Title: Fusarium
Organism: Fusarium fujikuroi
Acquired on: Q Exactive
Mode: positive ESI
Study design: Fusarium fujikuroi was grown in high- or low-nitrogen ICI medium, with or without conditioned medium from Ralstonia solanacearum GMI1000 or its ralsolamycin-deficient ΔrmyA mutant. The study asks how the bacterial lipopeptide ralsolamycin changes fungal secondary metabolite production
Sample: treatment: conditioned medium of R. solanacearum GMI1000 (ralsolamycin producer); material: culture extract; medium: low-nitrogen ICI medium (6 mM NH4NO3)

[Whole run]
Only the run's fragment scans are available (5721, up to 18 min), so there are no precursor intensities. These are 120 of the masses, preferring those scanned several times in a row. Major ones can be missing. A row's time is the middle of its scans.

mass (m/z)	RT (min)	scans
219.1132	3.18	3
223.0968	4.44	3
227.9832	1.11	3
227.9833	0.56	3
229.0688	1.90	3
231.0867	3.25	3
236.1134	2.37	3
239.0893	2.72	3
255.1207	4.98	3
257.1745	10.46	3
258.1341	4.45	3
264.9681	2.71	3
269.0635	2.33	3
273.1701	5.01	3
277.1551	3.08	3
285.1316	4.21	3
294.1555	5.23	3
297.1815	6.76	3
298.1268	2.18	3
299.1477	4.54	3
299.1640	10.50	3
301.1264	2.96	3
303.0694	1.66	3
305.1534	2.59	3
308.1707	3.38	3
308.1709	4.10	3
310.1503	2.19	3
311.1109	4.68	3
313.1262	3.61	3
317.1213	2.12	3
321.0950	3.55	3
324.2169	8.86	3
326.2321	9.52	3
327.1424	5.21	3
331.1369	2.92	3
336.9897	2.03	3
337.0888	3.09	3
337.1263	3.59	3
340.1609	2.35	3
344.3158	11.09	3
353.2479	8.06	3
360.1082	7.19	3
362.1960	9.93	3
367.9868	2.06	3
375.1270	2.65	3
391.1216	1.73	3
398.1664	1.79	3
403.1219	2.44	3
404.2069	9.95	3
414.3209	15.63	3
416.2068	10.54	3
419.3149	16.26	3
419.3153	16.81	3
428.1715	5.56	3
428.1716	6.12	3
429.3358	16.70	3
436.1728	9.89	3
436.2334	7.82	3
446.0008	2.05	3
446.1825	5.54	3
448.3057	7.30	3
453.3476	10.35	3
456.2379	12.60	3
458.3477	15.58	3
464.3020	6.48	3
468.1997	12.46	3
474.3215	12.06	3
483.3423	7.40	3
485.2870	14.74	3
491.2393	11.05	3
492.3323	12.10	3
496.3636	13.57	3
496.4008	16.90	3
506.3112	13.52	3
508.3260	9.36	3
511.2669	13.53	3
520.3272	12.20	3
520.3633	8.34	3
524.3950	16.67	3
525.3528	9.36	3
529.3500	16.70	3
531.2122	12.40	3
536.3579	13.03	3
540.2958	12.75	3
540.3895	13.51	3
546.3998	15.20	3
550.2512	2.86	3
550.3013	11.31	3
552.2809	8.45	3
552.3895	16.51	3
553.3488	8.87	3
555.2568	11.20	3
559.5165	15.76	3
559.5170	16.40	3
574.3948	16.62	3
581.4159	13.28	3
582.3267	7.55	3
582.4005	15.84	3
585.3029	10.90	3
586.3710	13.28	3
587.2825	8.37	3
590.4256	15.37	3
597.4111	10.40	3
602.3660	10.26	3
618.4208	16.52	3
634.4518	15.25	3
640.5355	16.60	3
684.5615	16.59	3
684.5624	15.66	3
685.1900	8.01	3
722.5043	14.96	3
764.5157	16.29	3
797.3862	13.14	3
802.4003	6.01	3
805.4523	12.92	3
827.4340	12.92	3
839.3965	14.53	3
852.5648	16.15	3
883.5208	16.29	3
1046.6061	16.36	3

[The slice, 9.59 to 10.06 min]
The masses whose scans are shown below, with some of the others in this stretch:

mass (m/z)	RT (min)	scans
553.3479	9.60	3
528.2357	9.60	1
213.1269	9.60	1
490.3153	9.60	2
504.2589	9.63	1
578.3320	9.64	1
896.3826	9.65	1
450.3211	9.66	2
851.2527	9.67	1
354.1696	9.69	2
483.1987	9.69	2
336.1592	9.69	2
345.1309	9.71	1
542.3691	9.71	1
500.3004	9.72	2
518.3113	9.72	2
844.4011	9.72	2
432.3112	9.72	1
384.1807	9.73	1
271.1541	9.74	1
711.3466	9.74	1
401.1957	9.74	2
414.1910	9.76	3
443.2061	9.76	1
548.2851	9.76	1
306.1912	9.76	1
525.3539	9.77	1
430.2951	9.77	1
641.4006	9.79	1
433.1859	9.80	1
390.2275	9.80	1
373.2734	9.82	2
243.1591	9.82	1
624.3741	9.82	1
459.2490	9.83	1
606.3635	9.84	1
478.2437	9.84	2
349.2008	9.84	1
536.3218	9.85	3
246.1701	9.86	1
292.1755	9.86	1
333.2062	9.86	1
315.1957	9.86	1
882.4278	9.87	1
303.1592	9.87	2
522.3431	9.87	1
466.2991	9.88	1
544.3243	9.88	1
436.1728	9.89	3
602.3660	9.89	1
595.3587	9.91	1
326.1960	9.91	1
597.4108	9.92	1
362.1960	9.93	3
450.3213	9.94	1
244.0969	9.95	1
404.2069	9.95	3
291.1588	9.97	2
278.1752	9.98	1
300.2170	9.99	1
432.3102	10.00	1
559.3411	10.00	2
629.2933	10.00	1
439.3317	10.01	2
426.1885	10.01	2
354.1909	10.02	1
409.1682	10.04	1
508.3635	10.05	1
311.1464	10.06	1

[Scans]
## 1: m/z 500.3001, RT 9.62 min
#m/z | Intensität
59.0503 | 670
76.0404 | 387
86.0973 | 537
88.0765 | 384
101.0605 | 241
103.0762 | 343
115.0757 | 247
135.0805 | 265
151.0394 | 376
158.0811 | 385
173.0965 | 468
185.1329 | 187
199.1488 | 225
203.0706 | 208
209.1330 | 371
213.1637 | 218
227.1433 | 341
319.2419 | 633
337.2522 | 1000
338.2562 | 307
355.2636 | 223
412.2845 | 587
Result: Fragments with one fitting formula: 115.0757 C6H11O2+, 103.0762 C5H11O2+, 101.0605 C5H9O2+, 88.0765 C4H10NO+, 86.0973 C5H12N+. Commonly read as 86.0973 (leucine or isoleucine immonium), though other structures fit.

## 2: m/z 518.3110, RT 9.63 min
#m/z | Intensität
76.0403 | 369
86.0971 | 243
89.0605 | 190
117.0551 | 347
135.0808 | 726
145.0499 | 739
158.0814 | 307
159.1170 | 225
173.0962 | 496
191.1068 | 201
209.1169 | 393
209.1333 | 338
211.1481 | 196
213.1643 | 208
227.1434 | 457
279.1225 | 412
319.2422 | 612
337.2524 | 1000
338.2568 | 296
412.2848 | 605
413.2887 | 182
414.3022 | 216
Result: Formula candidates: C29H44NO7+ 0.83. Under C29H44NO7+: assigned product ions: 414.3022 C26H40NO3+, 412.2848 C26H38NO3+, 337.2524 C24H33O+, 319.2422 C24H31+, 279.1225 C15H19O5+, 227.1434 C16H19O+, 213.1643 C16H21+, 211.1481 C16H19+, 209.1333 C16H17+, 209.1169 C12H17O3+, 191.1068 C12H15O2+, 173.0962 C12H13O+, 159.1170 C12H15+, 158.0814 C7H12NO3+, 145.0499 C6H9O4+, 135.0808 C9H11O+, 117.0551 C5H9O3+.

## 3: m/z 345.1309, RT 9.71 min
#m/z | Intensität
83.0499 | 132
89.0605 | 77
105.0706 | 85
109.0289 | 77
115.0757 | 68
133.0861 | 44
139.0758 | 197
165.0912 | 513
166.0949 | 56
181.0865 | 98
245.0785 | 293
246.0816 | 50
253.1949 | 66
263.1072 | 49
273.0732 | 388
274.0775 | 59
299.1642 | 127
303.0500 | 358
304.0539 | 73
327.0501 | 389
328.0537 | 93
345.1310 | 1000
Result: Likely formula C17H22O6 ([M+Na]+, ion C17H22NaO6+). (p = 0.77).
Peak formulas, by exact mass:
- 83.0499 = C5H7O+
- 89.0605 = C4H9O2+
- 105.0706 = C8H9+
- 109.0289 = C6H5O2+
- 115.0757 = C6H11O2+
- 133.0861 = C6H13O3+
- 139.0758 = C8H11O2+
- 165.0912 = C10H13O2+ (loss of C7H9NaO4)
- 181.0865 = C10H13O3+ (loss of C7H9NaO3)
- 245.0785 = C12H14NaO4+ (loss of C5H8O2)
- 273.0732 = C13H14NaO5+ (loss of C4H8O)
- 345.1310 = C17H22NaO6+ (precursor)

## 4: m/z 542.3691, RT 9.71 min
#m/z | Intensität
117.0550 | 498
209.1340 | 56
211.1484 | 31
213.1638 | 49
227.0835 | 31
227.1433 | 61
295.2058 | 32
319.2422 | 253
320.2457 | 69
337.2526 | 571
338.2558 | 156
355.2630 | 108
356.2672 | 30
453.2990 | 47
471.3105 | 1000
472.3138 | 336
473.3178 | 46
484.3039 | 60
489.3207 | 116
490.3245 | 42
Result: Likely formula C29H48O8 ([M+NH4]+, ion C29H52NO8+). (p = 0.97).
Peak formulas, by exact mass:
- 117.0550 = C5H9O3+
- 209.1340 = C16H17+
- 213.1638 = C16H21+
- 227.1433 = C16H19O+
- 453.2990 = C29H41O4+
- 471.3105 = C29H43O5+
- 489.3207 = C29H45O6+ (loss of 2 H2O + NH3)

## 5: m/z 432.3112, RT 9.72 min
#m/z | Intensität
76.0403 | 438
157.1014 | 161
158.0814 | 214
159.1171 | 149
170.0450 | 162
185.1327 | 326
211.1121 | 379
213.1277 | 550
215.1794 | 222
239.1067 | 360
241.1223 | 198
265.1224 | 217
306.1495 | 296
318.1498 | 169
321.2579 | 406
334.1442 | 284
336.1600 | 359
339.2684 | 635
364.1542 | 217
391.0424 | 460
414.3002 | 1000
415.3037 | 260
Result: The ion is C26H42NO4+. (p = 1.00).
Peak formulas, by exact mass:
- 76.0403 = C2H6NO2+
- 157.1014 = C12H13+
- 158.0814 = C7H12NO3+
- 159.1171 = C12H15+
- 170.0450 = C7H8NO4+
- 185.1327 = C14H17+
- 211.1121 = C15H15O+
- 213.1277 = C15H17O+
- 215.1794 = C16H23+
- 321.2579 = C24H33+
- 339.2684 = C24H35O+ (loss of C2H7NO3)
- 414.3002 = C26H40NO3+ (loss of H2O)

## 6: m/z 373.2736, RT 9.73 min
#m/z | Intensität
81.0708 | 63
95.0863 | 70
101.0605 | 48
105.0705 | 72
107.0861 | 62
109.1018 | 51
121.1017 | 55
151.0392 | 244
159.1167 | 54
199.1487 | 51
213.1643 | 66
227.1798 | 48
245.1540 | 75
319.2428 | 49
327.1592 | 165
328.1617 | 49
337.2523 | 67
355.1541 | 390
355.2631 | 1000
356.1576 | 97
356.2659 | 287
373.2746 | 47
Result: The ion is C24H37O3+. (p = 1.00). Class: Steroids and steroid derivatives.
Peak formulas, by exact mass:
- 81.0708 = C6H9+
- 95.0863 = C7H11+
- 101.0605 = C5H9O2+
- 105.0705 = C8H9+
- 107.0861 = C8H11+
- 109.1018 = C8H13+
- 121.1017 = C9H13+
- 151.0392 = C8H7O3+
- 159.1167 = C12H15+
- 199.1487 = C15H19+ (loss of C9H18O3)
- 213.1643 = C16H21+ (loss of C8H16O3)
- 227.1798 = C17H23+ (loss of C7H14O3)
- 245.1540 = C16H21O2+ (loss of C8H16O)
- 319.2428 = C24H31+ (loss of 3 H2O)
- 337.2523 = C24H33O+ (loss of 2 H2O)
- 355.2631 = C24H35O2+ (loss of H2O)
- 373.2746 = C24H37O3+ (precursor)

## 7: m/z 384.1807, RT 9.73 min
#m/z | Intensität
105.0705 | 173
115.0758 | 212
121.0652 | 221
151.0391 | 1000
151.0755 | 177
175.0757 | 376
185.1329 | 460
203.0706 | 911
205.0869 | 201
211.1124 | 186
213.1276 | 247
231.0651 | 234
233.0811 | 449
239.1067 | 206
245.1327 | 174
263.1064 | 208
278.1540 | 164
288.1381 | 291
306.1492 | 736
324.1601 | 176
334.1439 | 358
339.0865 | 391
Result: Likely formula C22H25NO5 ([M+H]+, ion C22H26NO5+). (p = 0.78).
Peak formulas, by exact mass:
- 105.0705 = C8H9+
- 115.0758 = C6H11O2+
- 121.0652 = C8H9O+
- 151.0391 = C8H7O3+
- 151.0755 = C9H11O2+
- 175.0757 = C11H11O2+
- 185.1329 = C14H17+ (loss of C8H9NO5)
- 203.0706 = C12H11O3+ (loss of C10H15NO2)
- 205.0869 = C12H13O3+ (loss of C10H13NO2)
- 211.1124 = C15H15O+ (loss of C7H11NO4)
- 213.1276 = C15H17O+ (loss of C7H9NO4)
- 231.0651 = C13H11O4+ (loss of C9H15NO)
- 233.0811 = C13H13O4+ (loss of C9H13NO)
- 239.1067 = C16H15O2+ (loss of C6H11NO3)
- 245.1327 = C19H17+ (loss of C3H9NO5)
- 263.1064 = C18H15O2+ (loss of C4H11NO3)
- 278.1540 = C19H20NO+ (loss of C3H6O4)
- 288.1381 = C20H18NO+
- 306.1492 = C20H20NO2+ (loss of C2H6O3)
- 324.1601 = C20H22NO3+ (loss of C2H4O2)
- 334.1439 = C21H20NO3+

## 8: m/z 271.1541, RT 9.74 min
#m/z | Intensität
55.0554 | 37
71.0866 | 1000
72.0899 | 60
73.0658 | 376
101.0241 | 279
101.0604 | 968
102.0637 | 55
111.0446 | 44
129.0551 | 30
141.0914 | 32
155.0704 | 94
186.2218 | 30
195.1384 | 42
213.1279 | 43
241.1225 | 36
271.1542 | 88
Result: Best ion formula, uncertain: C14H23O5+. (p = 0.88).
Peak formulas, by exact mass:
- 71.0866 = C5H11+
- 73.0658 = C4H9O+ (loss of C10H14O4)
- 101.0241 = C4H5O3+ (loss of C10H18O2)
- 101.0604 = C5H9O2+ (loss of C9H14O3)
- 111.0446 = C6H7O2+ (loss of C8H16O3)
- 155.0704 = C8H11O3+ (loss of C6H12O2)
- 195.1384 = C12H19O2+ (loss of C2H4O3)
- 271.1542 = C14H23O5+ (precursor)

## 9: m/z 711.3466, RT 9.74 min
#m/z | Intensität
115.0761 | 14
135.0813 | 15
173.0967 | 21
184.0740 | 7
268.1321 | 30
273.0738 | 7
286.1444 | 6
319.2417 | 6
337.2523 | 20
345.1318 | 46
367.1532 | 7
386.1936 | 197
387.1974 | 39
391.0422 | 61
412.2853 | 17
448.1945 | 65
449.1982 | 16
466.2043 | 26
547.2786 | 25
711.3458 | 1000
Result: Fragments with one fitting formula: 135.0813 C9H11O+, 115.0761 C6H11O2+. Formula candidates: C36H52N2NaO11+ 0.09.

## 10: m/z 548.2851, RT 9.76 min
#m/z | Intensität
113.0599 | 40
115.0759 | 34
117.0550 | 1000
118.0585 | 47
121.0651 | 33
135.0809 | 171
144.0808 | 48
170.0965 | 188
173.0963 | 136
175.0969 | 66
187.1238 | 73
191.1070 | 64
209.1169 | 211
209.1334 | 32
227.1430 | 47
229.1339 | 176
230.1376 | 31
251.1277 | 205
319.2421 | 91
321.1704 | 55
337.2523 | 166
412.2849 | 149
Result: Fragments with one fitting formula: 170.0965 C12H12N+, 135.0809 C9H11O+, 117.0550 C5H9O3+.

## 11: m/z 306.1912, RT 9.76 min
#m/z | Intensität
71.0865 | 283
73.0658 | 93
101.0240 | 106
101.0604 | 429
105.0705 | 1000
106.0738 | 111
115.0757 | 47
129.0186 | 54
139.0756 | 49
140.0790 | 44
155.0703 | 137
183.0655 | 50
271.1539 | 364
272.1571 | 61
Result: Likely formula C14H24O6 ([M+NH4]+, ion C14H28NO6+). (p = 0.98).
Peak formulas, by exact mass:
- 71.0865 = C5H11+
- 73.0658 = C4H9O+
- 101.0240 = C4H5O3+
- 101.0604 = C5H9O2+
- 105.0705 = C8H9+
- 115.0757 = C6H11O2+ (loss of C8H17NO4)
- 129.0186 = C5H5O4+
- 139.0756 = C8H11O2+
- 155.0703 = C8H11O3+
- 271.1539 = C14H23O5+ (loss of H2O + NH3)

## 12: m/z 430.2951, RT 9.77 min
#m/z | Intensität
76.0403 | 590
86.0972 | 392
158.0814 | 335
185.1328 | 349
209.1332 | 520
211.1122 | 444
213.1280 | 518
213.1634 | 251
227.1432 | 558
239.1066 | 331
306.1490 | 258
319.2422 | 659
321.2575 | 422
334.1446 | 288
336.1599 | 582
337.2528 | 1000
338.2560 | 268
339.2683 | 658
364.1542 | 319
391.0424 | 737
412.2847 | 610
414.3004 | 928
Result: [M+H-2H2O]+ of C26H43NO6: glycocholic acid, CC(CCC(=O)NCC(=O)O)C1CCC2C3C(O)CC4CC(O)CCC4(C)C3CC(O)C12C, or an isomer much like it. (p = 0.93). Class: Steroids and steroid derivatives.
Possible structures for C26H43NO6 [M+H-2H2O]+ (probability):
- 0.44 glycocholic acid, CC(CCC(=O)NCC(=O)O)C1CCC2C3C(O)CC4CC(O)CCC4(C)C3CC(O)C12C
- 0.13 CC(CCC(=O)NCC(=O)O)C1CCC2C3(O)CCC4CC(O)CCC4(C)C3CC(O)C12C
- 0.43 none of these
Peak formulas, by exact mass:
- 76.0403 = C2H6NO2+
- 86.0972 = C5H12N+
- 158.0814 = C7H12NO3+
- 185.1328 = C14H17+
- 209.1332 = C16H17+
- 211.1122 = C15H15O+
- 213.1280 = C15H17O+
- 213.1634 = C16H21+
- 227.1432 = C16H19O+
- 319.2422 = C24H31+
- 321.2575 = C24H33+ (loss of C2H7NO4)
- 337.2528 = C24H33O+ (loss of C2H7NO3)
- 339.2683 = C24H35O+ (loss of C2H5NO3)
- 412.2847 = C26H38NO3+ (loss of H2O)

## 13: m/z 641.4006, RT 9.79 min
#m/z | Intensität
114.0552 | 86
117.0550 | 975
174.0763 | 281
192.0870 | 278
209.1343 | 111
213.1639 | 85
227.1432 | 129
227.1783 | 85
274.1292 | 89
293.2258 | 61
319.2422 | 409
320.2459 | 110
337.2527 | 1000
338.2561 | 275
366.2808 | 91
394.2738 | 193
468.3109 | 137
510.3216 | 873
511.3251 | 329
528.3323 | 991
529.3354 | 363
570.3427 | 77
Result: Likely formula C33H53NO10 ([M+NH4]+, ion C33H57N2O10+). (p = 0.92).
Peak formulas, by exact mass:
- 114.0552 = C5H8NO2+
- 117.0550 = C5H9O3+
- 174.0763 = C7H12NO4+
- 192.0870 = C7H14NO5+
- 213.1639 = C16H21+
- 227.1432 = C16H19O+
- 274.1292 = C12H20NO6+
- 293.2258 = C22H29+
- 319.2422 = C24H31+
- 337.2527 = C24H33O+
- 394.2738 = C23H38O5+•
- 468.3109 = C26H44O7+•
- 510.3216 = C31H44NO5+
- 528.3323 = C31H46NO6+
- 570.3427 = C33H48NO7+

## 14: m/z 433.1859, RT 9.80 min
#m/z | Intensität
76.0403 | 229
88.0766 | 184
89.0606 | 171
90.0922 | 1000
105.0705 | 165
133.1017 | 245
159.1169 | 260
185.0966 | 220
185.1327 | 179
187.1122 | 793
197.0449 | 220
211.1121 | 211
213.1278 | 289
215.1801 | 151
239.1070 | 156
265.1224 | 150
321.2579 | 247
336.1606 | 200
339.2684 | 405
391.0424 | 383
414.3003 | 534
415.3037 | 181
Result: Best ion formula, uncertain: C23H29O8+.

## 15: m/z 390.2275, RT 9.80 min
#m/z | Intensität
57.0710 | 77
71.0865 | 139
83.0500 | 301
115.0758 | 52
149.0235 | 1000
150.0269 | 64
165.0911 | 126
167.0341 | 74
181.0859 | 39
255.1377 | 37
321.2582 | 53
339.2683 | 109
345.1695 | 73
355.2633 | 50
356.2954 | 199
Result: Likely formula C22H28O5 ([M+NH4]+, ion C22H32NO5+). (p = 0.94).
Peak formulas, by exact mass:
- 57.0710 = C4H9+
- 71.0865 = C5H11+
- 83.0500 = C5H7O+
- 115.0758 = C6H11O2+
- 149.0235 = C8H5O3+
- 165.0911 = C10H13O2+
- 167.0341 = C8H7O4+
- 345.1695 = C20H25O5+ (loss of C2H7N)

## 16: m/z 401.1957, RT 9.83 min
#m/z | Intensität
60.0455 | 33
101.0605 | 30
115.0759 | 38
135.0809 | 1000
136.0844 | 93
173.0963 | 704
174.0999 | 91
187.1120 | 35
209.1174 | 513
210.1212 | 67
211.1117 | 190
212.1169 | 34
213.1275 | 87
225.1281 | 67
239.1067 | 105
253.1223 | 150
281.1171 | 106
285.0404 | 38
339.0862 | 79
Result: [M+H]+ of C23H28O6; a weak lead is CC(=O)OCC(O)COc1ccc(C(C)(C)c2ccc(OCC3CO3)cc2)cc1 or something close to it. (p = 0.50). Class: Benzene and substituted derivatives.
Peak formulas, by exact mass:
- 135.0809 = C9H11O+
- 173.0963 = C12H13O+
- 209.1174 = C12H17O3+ (loss of C11H12O3)
- 211.1117 = C15H15O+ (loss of C8H14O5)
- 213.1275 = C15H17O+ (loss of C8H12O5)
- 225.1281 = C16H17O+ (loss of C7H12O5)
- 239.1067 = C16H15O2+ (loss of C7H14O4)
- 253.1223 = C17H17O2+ (loss of C6H12O4)
- 281.1171 = C18H17O3+ (loss of C5H12O3)

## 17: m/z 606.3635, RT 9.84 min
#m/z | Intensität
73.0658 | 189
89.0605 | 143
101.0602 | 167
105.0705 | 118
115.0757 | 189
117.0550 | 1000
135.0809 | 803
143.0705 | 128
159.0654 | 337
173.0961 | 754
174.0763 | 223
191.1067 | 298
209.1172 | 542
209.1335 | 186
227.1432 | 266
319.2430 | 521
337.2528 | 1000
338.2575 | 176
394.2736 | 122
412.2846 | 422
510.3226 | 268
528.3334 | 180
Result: Appears at about the same time as scan 13, and the two masses fit one molecule, C33H53NO10, as [M+NH4]+ there and [M+H-H2O]+ here. That would make the ion C33H52NO9+.
Peak formulas, by exact mass:
- 73.0658 = C4H9O+
- 101.0602 = C5H9O2+
- 105.0705 = C8H9+
- 115.0757 = C6H11O2+
- 117.0550 = C5H9O3+
- 135.0809 = C9H11O+
- 143.0705 = C7H11O3+
- 159.0654 = C7H11O4+
- 173.0961 = C12H13O+
- 174.0763 = C7H12NO4+
- 191.1067 = C12H15O2+
- 209.1172 = C12H17O3+
- 209.1335 = C16H17+
- 227.1432 = C16H19O+
- 319.2430 = C24H31+
- 337.2528 = C24H33O+
- 394.2736 = C26H36NO2+
- 412.2846 = C26H38NO3+ (loss of C7H14O6)
- 510.3226 = C31H44NO5+
- 528.3334 = C31H46NO6+ (loss of C2H6O3)

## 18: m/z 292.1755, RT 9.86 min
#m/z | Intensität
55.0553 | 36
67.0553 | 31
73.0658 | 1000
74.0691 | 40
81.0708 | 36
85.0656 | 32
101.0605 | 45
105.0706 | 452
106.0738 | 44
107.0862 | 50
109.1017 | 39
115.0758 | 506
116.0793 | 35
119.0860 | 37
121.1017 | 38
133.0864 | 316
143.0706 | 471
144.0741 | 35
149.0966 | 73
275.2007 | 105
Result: Likely formula C13H22O6 ([M+NH4]+, ion C13H26NO6+). (p = 0.95). Class: Carboxylic acids and derivatives.
Peak formulas, by exact mass:
- 73.0658 = C4H9O+
- 101.0605 = C5H9O2+ (loss of C8H17NO4)
- 105.0706 = C8H9+
- 107.0862 = C8H11+
- 115.0758 = C6H11O2+ (loss of C7H15NO4)
- 133.0864 = C6H13O3+ (loss of C7H13NO3)
- 143.0706 = C7H11O3+ (loss of C6H15NO3)
- 149.0966 = C10H13O+

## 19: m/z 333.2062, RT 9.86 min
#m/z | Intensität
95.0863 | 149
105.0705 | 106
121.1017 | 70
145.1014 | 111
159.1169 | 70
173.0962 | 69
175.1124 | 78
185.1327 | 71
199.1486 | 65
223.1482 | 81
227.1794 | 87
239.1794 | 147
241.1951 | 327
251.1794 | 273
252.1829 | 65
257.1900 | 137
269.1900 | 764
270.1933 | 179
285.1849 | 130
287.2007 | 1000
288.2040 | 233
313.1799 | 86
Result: Likely formula C20H28O4 ([M+H]+, ion C20H29O4+). (p = 0.93).
Peak formulas, by exact mass:
- 95.0863 = C7H11+
- 105.0705 = C8H9+
- 121.1017 = C9H13+
- 145.1014 = C11H13+ (loss of C9H16O4)
- 159.1169 = C12H15+ (loss of C8H14O4)
- 173.0962 = C12H13O+ (loss of C8H16O3)
- 175.1124 = C12H15O+ (loss of C8H14O3)
- 185.1327 = C14H17+ (loss of C6H12O4)
- 199.1486 = C15H19+ (loss of C5H10O4)
- 223.1482 = C17H19+
- 227.1794 = C17H23+ (loss of C3H6O4)
- 239.1794 = C18H23+ (loss of C2H6O4)
- 241.1951 = C18H25+ (loss of C2H4O4)
- 251.1794 = C19H23+
- 257.1900 = C18H25O+ (loss of C2H4O3)
- 269.1900 = C19H25O+ (loss of CH2O2 + H2O)
- 285.1849 = C19H25O2+ (loss of CH4O2)
- 287.2007 = C19H27O2+ (loss of CH2O2)

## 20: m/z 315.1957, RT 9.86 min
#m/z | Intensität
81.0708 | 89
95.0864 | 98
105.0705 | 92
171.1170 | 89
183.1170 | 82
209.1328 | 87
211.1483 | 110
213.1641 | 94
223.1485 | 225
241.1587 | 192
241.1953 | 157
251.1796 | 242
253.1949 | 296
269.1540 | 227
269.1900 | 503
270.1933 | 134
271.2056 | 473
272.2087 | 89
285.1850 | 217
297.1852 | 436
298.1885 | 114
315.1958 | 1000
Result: Elutes with scan 19, and the two masses fit one molecule, C20H28O4, as [M+H]+ there and [M+H-H2O]+ here. The ion is then C20H27O3+.
Peak formulas, by exact mass:
- 81.0708 = C6H9+
- 95.0864 = C7H11+
- 105.0705 = C8H9+
- 171.1170 = C13H15+ (loss of C7H12O3)
- 183.1170 = C14H15+ (loss of C6H12O3)
- 209.1328 = C16H17+ (loss of C4H10O3)
- 211.1483 = C16H19+ (loss of C4H8O3)
- 213.1641 = C16H21+ (loss of C4H6O3)
- 223.1485 = C17H19+ (loss of C3H8O3)
- 241.1587 = C17H21O+ (loss of C3H6O2)
- 241.1953 = C18H25+ (loss of C2H2O3)
- 251.1796 = C19H23+ (loss of CH2O2 + H2O)
- 253.1949 = C19H25+ (loss of CH2O3)
- 269.1540 = C18H21O2+ (loss of C2H6O)
- 269.1900 = C19H25O+ (loss of CH2O2)
- 271.2056 = C19H27O+ (loss of CO2)
- 285.1850 = C19H25O2+ (loss of CH2O)
- 297.1852 = C20H25O2+ (loss of H2O)
- 315.1958 = C20H27O3+ (precursor)

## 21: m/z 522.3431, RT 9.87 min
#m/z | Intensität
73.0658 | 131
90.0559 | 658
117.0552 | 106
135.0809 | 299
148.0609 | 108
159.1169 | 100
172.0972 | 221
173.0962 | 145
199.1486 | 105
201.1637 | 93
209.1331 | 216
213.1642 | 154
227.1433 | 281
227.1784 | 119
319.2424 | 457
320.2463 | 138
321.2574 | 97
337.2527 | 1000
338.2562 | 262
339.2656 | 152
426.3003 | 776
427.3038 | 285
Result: Level 3: related to the [M+H]+ ion of Ala-CA, CC(NC(=O)CCC(C)C1CCC2C3C(O)CC4CC(O)CCC4(C)C3CC(O)C12C)C(=O)O, with +C2H2O (+42.0106 Da). Ion C29H48NO7+, neutral C29H47NO7. Treat the relationship as a lead only.
Peak formulas, by exact mass:
- 90.0559 = C3H8NO2+
- 159.1169 = C12H15+
- 172.0972 = C8H14NO3+
- 199.1486 = C15H19+
- 201.1637 = C15H21+
- 209.1331 = C16H17+
- 213.1642 = C16H21+
- 227.1433 = C16H19O+
- 426.3003 = C27H40NO3+

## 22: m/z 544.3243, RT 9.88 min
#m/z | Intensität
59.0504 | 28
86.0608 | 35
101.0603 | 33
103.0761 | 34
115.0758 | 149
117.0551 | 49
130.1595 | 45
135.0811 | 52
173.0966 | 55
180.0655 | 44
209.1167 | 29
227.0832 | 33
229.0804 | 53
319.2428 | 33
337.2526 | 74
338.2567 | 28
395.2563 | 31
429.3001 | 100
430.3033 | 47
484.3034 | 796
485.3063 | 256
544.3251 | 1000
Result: Appears at about the same time as scan 21, and together they fit one molecule, C29H47NO7, as [M+H]+ there and [M+Na]+ here. So this ion is probably C29H47NNaO7+.
Peak formulas, by exact mass:
- 86.0608 = C4H8NO+
- 101.0603 = C5H9O2+
- 103.0761 = C5H11O2+
- 115.0758 = C6H11O2+
- 117.0551 = C5H9O3+
- 130.1595 = C8H20N+
- 135.0811 = C9H11O+
- 173.0966 = C12H13O+
- 180.0655 = C9H10NO3+
- 484.3034 = C27H43NNaO5+ (loss of C2H4O2)
- 544.3251 = C29H47NNaO7+ (precursor)

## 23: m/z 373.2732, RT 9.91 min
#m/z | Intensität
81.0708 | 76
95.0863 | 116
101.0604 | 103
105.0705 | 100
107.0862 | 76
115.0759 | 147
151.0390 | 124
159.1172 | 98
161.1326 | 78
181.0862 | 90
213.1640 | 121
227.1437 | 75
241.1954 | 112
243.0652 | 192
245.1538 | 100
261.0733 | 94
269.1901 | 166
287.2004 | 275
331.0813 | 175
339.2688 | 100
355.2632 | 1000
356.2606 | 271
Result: The ion is C24H37O3+. (p = 1.00). Class: Steroids and steroid derivatives.
Peak formulas, by exact mass:
- 81.0708 = C6H9+
- 95.0863 = C7H11+
- 101.0604 = C5H9O2+
- 105.0705 = C8H9+
- 107.0862 = C8H11+
- 115.0759 = C6H11O2+
- 151.0390 = C8H7O3+
- 159.1172 = C12H15+
- 161.1326 = C12H17+
- 181.0862 = C10H13O3+ (loss of C14H24)
- 213.1640 = C16H21+ (loss of C8H16O3)
- 227.1437 = C16H19O+ (loss of C8H18O2)
- 241.1954 = C18H25+ (loss of C6H12O3)
- 245.1538 = C16H21O2+ (loss of C8H16O)
- 269.1901 = C19H25O+ (loss of C5H12O2)
- 287.2004 = C19H27O2+ (loss of C5H10O)
- 355.2632 = C24H35O2+ (loss of H2O)

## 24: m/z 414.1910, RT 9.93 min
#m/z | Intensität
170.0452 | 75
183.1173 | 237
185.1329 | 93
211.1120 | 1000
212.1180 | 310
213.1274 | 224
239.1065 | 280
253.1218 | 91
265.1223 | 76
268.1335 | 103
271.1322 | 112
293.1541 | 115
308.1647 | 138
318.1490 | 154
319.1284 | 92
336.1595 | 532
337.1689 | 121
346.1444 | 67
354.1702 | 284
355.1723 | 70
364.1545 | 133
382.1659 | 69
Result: Likely formula C23H27NO6 ([M+H]+, ion C23H28NO6+). (p = 0.95).
Peak formulas, by exact mass:
- 170.0452 = C7H8NO4+
- 183.1173 = C14H15+
- 185.1329 = C14H17+
- 211.1120 = C15H15O+
- 213.1274 = C15H17O+
- 239.1065 = C16H15O2+ (loss of C7H13NO4)
- 253.1218 = C17H17O2+ (loss of C6H11NO4)
- 265.1223 = C18H17O2+ (loss of C5H11NO4)
- 268.1335 = C17H18NO2+ (loss of C6H10O4)
- 293.1541 = C20H21O2+ (loss of C3H7NO4)
- 308.1647 = C20H22NO2+ (loss of C3H6O4)
- 318.1490 = C21H20NO2+
- 336.1595 = C21H22NO3+ (loss of C2H6O3)
- 337.1689 = C21H23NO3+•
- 346.1444 = C22H20NO3+
- 354.1702 = C21H24NO4+ (loss of C2H4O2)
- 364.1545 = C22H22NO4+
- 382.1659 = C22H24NO5+ (loss of CH4O)

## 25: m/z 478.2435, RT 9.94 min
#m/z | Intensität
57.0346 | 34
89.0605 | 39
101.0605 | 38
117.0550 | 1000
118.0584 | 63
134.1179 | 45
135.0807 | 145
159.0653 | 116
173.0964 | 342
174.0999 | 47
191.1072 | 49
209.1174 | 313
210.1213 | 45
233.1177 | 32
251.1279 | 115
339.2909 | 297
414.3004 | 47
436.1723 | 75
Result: [M+NH4]+ of C25H32O8; a weak lead is CC(=O)OCC(O)COc1ccc(C(C)(C)c2ccc(OCC(O)COC(C)=O)cc2)cc1 or something close to it. (p = 0.51).
Possible structures for C25H32O8 [M+NH4]+ (probability):
- 0.23 CC(=O)OCC(O)COc1ccc(C(C)(C)c2ccc(OCC(O)COC(C)=O)cc2)cc1
- 0.04 CC(=O)OCC(O)COc1ccc(C(C)(C)c2ccc(OCC(CO)OC(C)=O)cc2)cc1
- 0.73 none of these
Peak formulas, by exact mass:
- 117.0550 = C5H9O3+
- 135.0807 = C9H11O+
- 159.0653 = C7H11O4+
- 173.0964 = C12H13O+
- 191.1072 = C12H15O2+
- 209.1174 = C12H17O3+
- 251.1279 = C14H19O4+

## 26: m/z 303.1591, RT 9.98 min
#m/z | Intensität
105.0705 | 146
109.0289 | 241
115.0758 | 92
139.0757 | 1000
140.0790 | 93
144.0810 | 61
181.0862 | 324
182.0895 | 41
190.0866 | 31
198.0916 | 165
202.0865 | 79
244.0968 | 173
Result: Likely formula C18H22O4 ([M+H]+, ion C18H23O4+). (p = 0.74).
Peak formulas, by exact mass:
- 105.0705 = C8H9+ (loss of C10H14O4)
- 109.0289 = C6H5O2+ (loss of C12H18O2)
- 115.0758 = C6H11O2+ (loss of C12H12O2)
- 139.0757 = C8H11O2+ (loss of C10H12O2)
- 181.0862 = C10H13O3+ (loss of C8H10O)

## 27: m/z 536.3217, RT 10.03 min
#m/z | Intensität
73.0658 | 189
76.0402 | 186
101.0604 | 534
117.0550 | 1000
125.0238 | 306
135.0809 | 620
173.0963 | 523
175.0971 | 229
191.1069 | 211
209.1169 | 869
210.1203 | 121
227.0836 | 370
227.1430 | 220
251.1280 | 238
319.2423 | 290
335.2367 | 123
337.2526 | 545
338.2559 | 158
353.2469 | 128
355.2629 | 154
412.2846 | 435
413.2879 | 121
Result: Best ion formula, uncertain: C29H46NO8+. (p = 0.51).
Peak formulas, by exact mass:
- 73.0658 = C4H9O+
- 76.0402 = C2H6NO2+
- 101.0604 = C5H9O2+
- 117.0550 = C5H9O3+
- 125.0238 = C6H5O3+
- 135.0809 = C9H11O+
- 173.0963 = C12H13O+
- 175.0971 = C8H15O4+
- 191.1069 = C12H15O2+
- 209.1169 = C12H17O3+
- 227.1430 = C16H19O+
- 251.1280 = C14H19O4+
- 337.2526 = C24H33O+ (loss of C5H13NO7)
- 353.2469 = C24H33O2+ (loss of C5H13NO6)
- 355.2629 = C24H35O2+ (loss of C5H11NO6)
- 412.2846 = C26H38NO3+ (loss of C3H8O5)

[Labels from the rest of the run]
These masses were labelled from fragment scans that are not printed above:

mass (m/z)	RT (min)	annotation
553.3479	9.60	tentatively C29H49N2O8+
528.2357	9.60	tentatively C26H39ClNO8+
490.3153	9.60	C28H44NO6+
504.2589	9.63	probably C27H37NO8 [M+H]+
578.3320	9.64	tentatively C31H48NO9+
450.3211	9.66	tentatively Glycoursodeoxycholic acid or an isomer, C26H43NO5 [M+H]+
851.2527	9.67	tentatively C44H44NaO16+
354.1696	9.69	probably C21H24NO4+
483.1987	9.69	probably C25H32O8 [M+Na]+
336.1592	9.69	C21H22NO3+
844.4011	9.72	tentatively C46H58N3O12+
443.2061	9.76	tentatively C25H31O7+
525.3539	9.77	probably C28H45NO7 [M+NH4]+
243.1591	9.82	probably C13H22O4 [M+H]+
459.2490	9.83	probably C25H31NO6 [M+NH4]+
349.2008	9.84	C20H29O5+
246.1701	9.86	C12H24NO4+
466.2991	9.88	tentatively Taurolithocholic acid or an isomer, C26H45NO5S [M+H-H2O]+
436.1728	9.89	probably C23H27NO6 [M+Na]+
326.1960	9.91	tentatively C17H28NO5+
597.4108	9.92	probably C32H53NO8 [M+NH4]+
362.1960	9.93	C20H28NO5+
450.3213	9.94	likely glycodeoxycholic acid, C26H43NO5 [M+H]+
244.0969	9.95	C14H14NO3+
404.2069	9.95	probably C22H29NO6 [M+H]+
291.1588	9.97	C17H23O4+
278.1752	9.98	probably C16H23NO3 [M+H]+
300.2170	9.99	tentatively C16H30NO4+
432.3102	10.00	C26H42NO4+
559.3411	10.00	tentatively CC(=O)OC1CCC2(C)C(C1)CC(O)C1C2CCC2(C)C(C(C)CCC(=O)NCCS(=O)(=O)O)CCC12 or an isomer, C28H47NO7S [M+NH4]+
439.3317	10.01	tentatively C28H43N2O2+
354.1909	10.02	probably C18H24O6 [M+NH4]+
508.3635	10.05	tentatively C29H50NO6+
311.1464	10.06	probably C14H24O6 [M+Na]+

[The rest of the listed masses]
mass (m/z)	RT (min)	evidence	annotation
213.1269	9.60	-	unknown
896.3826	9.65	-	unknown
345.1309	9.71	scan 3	probably C17H22O6 [M+Na]+
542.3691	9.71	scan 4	probably C29H48O8 [M+NH4]+
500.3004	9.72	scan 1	unknown
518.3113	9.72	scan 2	unknown
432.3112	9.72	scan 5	C26H42NO4+
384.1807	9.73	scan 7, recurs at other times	probably C22H25NO5 [M+H]+ (perhaps background, or a peak's tail)
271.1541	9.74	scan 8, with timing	probably [M+H-H2O]+ of the molecule that gives 306.1912 (C14H24O6)
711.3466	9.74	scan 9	unknown
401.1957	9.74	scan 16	tentatively CC(=O)OCC(O)COc1ccc(C(C)(C)c2ccc(OCC3CO3)cc2)cc1 or an isomer, C23H28O6 [M+H]+
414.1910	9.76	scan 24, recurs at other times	probably C23H27NO6 [M+H]+ (perhaps background, or a peak's tail)
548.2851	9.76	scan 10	unknown
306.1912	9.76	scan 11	probably C14H24O6 [M+NH4]+
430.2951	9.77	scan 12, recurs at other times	glycocholic acid or an isomer, C26H43NO6 [M+H-2H2O]+ (perhaps background, or a peak's tail)
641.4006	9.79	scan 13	probably C33H53NO10 [M+NH4]+
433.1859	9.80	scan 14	tentatively C23H29O8+
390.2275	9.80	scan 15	probably C22H28O5 [M+NH4]+
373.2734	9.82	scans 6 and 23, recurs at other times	C24H37O3+ (perhaps background, or a peak's tail)
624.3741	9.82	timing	probably [M+H]+ of the molecule that gives 641.4006 (C33H53NO10)
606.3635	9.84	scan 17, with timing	probably [M+H-H2O]+ of the molecule that gives 641.4006 (C33H53NO10)
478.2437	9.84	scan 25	tentatively CC(=O)OCC(O)COc1ccc(C(C)(C)c2ccc(OCC(O)COC(C)=O)cc2)cc1 or an isomer, C25H32O8 [M+NH4]+, usually a lab contaminant
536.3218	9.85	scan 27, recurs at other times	tentatively C29H46NO8+ (perhaps background, or a peak's tail)
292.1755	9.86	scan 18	probably C13H22O6 [M+NH4]+
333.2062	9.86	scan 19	probably C20H28O4 [M+H]+
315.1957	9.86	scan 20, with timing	probably [M+H-H2O]+ of the molecule that gives 333.2062 (C20H28O4)
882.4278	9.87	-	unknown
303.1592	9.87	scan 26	probably C18H22O4 [M+H]+
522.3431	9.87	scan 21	probably C29H47NO7 [M+H]+
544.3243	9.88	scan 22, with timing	probably [M+Na]+ of the molecule that gives 522.3431 (C29H47NO7)
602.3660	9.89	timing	probably [M+Na]+ of the molecule that gives 597.4108 (C32H53NO8)
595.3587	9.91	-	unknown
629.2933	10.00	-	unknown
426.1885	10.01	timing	probably [M+Na]+ of the molecule that gives 404.2069 (C22H29NO6)
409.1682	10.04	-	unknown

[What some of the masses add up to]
- At 9.76 min, 2 masses probably come from one molecule, C14H24O6: 306.1912 [M+NH4]+ and 271.1541 [M+H-H2O]+.
- At 9.79 min, 3 masses probably come from one molecule, C33H53NO10: 641.4006 [M+NH4]+, 624.3741 [M+H]+ and 606.3635 [M+H-H2O]+.
- At 9.86 min, 2 masses probably come from one molecule, C20H28O4: 333.2062 [M+H]+ and 315.1957 [M+H-H2O]+.
- At 9.87 min, 2 masses probably come from one molecule, C29H47NO7: 522.3431 [M+H]+ and 544.3243 [M+Na]+.
- At 9.92 min, 2 masses probably come from one molecule, C32H53NO8: 597.4108 [M+NH4]+ and 602.3660 [M+Na]+.
- At 9.95 min, 2 masses probably come from one molecule, C22H29NO6: 404.2069 [M+H]+ and 426.1885 [M+Na]+.